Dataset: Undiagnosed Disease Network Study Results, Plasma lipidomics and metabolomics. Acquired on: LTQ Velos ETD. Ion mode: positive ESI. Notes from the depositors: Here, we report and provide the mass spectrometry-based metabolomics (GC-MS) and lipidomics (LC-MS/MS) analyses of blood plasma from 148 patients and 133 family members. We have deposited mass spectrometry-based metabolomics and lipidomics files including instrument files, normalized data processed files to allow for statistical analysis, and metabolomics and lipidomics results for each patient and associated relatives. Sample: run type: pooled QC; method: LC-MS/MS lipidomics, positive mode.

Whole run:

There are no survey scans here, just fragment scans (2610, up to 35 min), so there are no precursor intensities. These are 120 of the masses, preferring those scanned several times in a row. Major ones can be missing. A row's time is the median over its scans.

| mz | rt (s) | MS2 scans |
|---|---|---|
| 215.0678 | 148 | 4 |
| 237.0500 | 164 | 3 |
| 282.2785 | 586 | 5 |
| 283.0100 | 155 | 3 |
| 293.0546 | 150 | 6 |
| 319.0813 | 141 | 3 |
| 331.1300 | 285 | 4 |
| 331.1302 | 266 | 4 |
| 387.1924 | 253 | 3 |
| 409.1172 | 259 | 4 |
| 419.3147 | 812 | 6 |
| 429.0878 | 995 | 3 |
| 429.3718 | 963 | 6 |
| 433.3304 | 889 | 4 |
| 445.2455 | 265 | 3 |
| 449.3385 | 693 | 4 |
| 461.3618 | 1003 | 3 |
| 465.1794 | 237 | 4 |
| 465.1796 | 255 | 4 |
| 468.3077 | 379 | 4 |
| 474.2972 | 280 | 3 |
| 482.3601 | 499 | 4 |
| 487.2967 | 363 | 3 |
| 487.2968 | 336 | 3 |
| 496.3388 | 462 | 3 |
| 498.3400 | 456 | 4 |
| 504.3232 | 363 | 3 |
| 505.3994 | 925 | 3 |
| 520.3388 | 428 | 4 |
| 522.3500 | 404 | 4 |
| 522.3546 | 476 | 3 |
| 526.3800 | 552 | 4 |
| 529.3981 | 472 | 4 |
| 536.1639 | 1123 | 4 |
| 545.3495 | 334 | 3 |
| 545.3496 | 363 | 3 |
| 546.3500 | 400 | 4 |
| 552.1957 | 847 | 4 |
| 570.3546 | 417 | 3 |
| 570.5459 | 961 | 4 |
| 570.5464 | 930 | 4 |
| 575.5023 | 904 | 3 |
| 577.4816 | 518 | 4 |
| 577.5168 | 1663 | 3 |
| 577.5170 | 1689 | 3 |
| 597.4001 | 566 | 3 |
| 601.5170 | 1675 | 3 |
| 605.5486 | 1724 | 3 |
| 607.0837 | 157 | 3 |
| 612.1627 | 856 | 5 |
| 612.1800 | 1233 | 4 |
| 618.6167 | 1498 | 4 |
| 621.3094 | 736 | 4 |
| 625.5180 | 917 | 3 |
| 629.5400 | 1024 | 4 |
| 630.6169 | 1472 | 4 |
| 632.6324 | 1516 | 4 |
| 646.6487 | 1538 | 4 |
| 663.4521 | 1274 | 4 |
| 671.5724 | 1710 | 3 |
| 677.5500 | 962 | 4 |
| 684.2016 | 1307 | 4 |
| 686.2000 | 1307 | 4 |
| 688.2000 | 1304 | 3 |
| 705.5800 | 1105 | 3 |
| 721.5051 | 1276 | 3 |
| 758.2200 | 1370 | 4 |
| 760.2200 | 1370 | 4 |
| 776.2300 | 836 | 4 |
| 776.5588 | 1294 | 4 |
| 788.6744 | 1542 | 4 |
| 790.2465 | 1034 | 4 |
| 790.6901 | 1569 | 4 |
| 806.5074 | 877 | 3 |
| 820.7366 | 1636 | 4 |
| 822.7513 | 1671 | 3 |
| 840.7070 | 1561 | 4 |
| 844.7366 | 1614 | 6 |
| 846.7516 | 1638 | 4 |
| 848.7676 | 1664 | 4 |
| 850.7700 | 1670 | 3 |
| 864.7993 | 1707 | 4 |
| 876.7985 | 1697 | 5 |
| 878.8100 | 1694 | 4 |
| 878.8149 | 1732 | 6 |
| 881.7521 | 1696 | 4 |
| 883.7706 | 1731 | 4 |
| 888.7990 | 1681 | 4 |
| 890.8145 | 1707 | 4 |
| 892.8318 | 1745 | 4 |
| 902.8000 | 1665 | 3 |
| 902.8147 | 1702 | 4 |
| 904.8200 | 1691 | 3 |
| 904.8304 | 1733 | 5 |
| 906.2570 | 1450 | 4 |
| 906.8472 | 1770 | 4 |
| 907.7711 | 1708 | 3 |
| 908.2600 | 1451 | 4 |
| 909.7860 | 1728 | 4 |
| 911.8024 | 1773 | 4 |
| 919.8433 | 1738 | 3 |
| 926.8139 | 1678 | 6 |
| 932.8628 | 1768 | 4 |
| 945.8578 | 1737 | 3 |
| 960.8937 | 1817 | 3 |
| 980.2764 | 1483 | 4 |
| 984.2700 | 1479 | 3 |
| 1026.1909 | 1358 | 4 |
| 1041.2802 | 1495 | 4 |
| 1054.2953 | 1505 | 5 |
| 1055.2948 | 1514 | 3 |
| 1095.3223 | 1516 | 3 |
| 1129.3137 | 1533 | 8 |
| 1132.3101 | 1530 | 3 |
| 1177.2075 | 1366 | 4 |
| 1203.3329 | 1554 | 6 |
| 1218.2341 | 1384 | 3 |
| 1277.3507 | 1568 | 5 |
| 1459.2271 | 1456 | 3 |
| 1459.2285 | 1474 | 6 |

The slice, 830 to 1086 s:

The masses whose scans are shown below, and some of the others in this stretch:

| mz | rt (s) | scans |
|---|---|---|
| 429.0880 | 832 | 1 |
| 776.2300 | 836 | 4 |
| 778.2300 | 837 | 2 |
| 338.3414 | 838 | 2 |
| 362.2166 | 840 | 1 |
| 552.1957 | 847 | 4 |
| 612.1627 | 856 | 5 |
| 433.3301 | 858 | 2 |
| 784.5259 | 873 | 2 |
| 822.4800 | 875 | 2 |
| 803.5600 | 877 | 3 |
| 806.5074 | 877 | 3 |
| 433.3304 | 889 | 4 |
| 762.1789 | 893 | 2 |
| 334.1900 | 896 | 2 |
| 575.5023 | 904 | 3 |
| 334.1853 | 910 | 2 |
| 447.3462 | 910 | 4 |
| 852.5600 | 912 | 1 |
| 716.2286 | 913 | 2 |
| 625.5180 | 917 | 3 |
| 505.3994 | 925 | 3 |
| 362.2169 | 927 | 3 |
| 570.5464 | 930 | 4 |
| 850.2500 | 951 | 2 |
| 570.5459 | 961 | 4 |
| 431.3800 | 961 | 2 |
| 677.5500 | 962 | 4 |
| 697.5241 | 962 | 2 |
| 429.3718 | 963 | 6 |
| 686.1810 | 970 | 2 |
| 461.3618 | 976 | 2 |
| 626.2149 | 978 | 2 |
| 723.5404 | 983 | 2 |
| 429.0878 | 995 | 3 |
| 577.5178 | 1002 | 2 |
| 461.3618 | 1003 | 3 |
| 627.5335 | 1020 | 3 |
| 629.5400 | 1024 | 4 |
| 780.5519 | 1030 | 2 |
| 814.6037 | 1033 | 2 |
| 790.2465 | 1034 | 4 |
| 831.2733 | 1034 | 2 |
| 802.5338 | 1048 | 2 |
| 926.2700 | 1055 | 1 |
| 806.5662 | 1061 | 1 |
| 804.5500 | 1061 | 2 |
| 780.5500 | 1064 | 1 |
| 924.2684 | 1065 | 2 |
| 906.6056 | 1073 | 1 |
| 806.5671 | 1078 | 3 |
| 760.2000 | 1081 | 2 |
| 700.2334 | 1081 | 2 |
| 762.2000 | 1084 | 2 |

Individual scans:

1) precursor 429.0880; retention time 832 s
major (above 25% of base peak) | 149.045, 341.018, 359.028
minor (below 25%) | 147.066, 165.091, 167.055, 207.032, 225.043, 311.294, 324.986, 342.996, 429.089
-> Reads as siloxane background ion.

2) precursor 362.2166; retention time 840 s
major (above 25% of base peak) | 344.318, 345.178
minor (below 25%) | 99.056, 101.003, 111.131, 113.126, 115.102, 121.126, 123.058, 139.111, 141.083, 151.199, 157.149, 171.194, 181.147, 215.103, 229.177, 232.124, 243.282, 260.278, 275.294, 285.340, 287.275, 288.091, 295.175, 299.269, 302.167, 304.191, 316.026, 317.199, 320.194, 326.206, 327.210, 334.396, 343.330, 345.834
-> Best ion formula, uncertain: C17H32NO7+. A better scan would help confirm this.

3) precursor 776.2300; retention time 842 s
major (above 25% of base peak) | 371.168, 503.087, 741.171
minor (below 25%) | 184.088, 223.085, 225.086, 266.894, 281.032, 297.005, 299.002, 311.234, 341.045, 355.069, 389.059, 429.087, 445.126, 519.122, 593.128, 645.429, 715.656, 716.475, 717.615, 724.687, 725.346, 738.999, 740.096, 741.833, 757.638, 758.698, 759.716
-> Reads as siloxane background ion. A better scan would help confirm this.

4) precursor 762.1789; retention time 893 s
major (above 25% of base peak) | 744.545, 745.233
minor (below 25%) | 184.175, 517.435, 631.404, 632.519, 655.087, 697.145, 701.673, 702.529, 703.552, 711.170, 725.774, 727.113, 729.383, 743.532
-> Reads as siloxane background ion. A better scan would help confirm this.

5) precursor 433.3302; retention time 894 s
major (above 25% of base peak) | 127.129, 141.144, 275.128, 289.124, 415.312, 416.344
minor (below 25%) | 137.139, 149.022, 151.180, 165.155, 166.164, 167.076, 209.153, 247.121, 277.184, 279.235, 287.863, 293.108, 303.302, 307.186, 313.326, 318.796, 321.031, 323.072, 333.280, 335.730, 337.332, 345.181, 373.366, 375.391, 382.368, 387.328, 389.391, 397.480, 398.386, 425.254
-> Best ion formula, uncertain: C27H45O4+. A better scan would help confirm this. Some main peaks are unassigned, so the spectrum may be mixed.

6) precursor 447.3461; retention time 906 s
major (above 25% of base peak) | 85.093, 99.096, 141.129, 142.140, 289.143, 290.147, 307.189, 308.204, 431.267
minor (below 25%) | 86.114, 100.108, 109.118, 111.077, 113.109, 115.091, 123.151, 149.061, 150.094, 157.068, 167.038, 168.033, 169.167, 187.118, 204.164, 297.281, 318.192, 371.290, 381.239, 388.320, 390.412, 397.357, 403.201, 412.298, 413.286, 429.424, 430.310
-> Best ion formula, uncertain: C28H47O4+. Some main peaks are unassigned, so the spectrum may be mixed.

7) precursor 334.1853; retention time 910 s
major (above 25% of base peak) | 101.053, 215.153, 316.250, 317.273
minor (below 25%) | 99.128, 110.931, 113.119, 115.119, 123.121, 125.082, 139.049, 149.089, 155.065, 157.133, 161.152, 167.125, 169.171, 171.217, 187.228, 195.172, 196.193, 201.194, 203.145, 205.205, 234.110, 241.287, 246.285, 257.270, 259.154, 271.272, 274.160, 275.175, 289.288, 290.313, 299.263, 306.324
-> By mass alone: 157.133 C8H17N2O+, 125.082 C5H9N4+. No formula scored well. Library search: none.

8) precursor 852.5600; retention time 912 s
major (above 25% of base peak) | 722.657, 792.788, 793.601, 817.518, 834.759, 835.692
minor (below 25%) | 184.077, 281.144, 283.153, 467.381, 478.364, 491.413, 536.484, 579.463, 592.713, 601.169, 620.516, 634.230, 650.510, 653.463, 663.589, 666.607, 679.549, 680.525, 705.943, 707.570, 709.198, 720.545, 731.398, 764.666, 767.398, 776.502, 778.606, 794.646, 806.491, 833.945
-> Best ion formula, uncertain: C43H83NO13P+. This ion alone may not settle the call.

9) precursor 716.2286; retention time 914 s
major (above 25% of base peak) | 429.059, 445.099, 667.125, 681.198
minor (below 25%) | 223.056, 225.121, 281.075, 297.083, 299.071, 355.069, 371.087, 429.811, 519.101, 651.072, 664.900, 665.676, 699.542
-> Reads as siloxane background ion. A better scan would help confirm this.

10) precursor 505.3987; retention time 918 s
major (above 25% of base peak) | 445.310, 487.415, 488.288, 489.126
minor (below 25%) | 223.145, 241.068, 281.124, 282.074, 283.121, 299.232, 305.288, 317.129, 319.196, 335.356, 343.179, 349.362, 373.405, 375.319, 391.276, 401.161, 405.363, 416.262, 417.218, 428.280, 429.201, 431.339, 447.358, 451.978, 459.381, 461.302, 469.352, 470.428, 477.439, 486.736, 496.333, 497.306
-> Best ion formula, uncertain: C30H53N2O4+. A better scan would help confirm this.

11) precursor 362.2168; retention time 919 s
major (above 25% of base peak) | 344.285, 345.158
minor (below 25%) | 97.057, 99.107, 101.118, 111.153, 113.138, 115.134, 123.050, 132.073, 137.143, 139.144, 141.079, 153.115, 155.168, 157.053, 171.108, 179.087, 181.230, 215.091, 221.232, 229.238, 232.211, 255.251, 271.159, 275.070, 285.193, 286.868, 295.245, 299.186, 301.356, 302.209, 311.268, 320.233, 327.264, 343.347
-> The ion is C17H32NO7+. A better scan would help confirm this.

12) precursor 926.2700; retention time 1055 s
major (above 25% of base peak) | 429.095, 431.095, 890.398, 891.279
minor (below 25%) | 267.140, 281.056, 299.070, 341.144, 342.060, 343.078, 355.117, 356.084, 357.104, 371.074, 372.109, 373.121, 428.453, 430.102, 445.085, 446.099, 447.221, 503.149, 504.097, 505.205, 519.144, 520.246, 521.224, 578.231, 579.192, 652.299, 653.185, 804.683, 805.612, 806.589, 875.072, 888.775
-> Reads as siloxane background ion. A better scan would help confirm this.

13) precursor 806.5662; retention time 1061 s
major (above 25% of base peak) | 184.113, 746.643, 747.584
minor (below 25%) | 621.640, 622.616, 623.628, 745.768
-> Best ion formula, uncertain: C46H81NO8P+. A better scan would help confirm this. Some main peaks are unassigned, so the spectrum may be mixed.

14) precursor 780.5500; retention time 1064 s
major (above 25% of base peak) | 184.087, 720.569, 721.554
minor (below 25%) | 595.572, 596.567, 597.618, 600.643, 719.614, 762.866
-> Likely the lipid PC 36:5 (C44H78NO8P, [M+H]+).
Peak formulas, by exact mass: 721.554 = C43H78O6P+ (CHNO2 lost)

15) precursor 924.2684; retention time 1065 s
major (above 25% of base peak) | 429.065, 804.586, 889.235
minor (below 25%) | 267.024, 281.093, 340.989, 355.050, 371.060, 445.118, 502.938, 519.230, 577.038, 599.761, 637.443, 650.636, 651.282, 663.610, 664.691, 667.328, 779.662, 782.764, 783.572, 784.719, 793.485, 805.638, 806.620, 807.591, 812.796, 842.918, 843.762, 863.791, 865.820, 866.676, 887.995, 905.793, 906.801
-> Reads as siloxane background ion. A better scan would help confirm this.

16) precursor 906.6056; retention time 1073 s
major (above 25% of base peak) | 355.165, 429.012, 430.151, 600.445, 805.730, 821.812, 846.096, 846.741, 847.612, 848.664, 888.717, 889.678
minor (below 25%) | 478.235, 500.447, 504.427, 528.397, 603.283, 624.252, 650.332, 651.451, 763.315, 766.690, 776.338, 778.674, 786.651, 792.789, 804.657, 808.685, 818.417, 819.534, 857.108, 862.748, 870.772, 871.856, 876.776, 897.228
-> Best ion formula, uncertain: C47H89NO13P+. This ion alone may not settle the call.

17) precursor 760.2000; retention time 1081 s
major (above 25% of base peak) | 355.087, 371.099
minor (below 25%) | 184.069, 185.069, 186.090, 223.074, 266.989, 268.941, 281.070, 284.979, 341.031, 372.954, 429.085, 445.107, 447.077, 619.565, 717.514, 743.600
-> Reads as siloxane background ion. A better scan would help confirm this.

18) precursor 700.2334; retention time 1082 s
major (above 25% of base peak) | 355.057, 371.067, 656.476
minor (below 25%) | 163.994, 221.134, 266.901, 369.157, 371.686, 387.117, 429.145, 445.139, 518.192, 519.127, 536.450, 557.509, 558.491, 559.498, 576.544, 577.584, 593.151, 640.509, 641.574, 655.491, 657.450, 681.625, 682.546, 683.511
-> Reads as siloxane background ion. A better scan would help confirm this.

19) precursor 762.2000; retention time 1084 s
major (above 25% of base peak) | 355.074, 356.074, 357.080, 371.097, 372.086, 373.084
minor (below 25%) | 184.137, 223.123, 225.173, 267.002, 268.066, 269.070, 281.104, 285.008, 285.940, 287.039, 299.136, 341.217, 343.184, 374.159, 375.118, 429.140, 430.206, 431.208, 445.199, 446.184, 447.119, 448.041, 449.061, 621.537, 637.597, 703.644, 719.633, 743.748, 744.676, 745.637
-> Reads as siloxane background ion. A better scan would help confirm this.

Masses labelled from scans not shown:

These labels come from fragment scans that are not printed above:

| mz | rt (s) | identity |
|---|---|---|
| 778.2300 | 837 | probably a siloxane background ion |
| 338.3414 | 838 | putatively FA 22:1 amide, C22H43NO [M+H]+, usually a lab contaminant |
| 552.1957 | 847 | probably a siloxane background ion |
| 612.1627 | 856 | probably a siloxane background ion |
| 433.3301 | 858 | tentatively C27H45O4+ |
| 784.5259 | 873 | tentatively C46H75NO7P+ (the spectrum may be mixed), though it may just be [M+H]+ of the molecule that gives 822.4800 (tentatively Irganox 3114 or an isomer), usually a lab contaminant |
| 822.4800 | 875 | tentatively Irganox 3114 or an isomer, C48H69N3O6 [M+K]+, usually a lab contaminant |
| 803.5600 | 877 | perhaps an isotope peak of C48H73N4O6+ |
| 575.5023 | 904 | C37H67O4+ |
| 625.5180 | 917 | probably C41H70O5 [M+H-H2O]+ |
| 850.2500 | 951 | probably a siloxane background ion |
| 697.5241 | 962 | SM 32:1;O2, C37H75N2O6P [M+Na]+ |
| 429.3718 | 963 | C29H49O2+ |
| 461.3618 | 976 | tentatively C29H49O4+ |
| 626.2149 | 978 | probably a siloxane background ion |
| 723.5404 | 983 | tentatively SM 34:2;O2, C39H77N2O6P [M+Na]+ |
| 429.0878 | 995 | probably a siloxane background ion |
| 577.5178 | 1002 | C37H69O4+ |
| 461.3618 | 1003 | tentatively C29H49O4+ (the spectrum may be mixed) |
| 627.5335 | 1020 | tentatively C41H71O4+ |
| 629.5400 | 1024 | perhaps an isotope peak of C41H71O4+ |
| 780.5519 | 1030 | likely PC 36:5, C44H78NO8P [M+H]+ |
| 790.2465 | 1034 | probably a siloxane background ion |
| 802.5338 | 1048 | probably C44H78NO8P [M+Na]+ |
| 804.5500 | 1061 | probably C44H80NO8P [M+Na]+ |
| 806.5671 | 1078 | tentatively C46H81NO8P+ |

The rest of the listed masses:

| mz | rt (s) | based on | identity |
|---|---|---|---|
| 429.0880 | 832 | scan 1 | probably a siloxane background ion |
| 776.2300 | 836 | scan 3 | probably a siloxane background ion |
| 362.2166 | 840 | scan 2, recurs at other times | tentatively C17H32NO7+ (perhaps background, or a peak's tail) |
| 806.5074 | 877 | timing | probably [M+Na]+ of the molecule that gives 822.4800 (tentatively Irganox 3114 or an isomer), usually a lab contaminant |
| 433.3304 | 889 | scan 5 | tentatively C27H45O4+ (the spectrum may be mixed) |
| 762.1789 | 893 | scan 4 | probably a siloxane background ion |
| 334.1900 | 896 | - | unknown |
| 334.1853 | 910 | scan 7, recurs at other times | unknown (perhaps background, or a peak's tail) |
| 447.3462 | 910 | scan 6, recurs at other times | tentatively C28H47O4+ (the spectrum may be mixed) (perhaps background, or a peak's tail) |
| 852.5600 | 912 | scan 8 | tentatively C43H83NO13P+ |
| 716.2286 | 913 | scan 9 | probably a siloxane background ion |
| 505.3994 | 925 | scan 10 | tentatively C30H53N2O4+ |
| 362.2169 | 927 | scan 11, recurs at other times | probably C17H32NO7+ (perhaps background, or a peak's tail) |
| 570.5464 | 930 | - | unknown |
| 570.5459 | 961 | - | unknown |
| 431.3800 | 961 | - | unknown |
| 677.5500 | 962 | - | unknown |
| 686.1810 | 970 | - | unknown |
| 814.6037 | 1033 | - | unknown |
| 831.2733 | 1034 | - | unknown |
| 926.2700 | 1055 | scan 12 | probably a siloxane background ion |
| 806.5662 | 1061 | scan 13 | tentatively C46H81NO8P+ (the spectrum may be mixed) |
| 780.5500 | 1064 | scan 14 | likely PC 36:5, C44H78NO8P [M+H]+ |
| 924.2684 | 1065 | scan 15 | probably a siloxane background ion |
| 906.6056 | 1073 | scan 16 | tentatively C47H89NO13P+ |
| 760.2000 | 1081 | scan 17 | probably a siloxane background ion |
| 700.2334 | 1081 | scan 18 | probably a siloxane background ion |
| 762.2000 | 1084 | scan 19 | probably a siloxane background ion |

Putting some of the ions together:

- At 875 s, 2 masses probably come from one molecule, tentatively Irganox 3114 or an isomer (C48H69N3O6), usually a lab contaminant: 822.4800 [M+K]+ and 806.5074 [M+Na]+.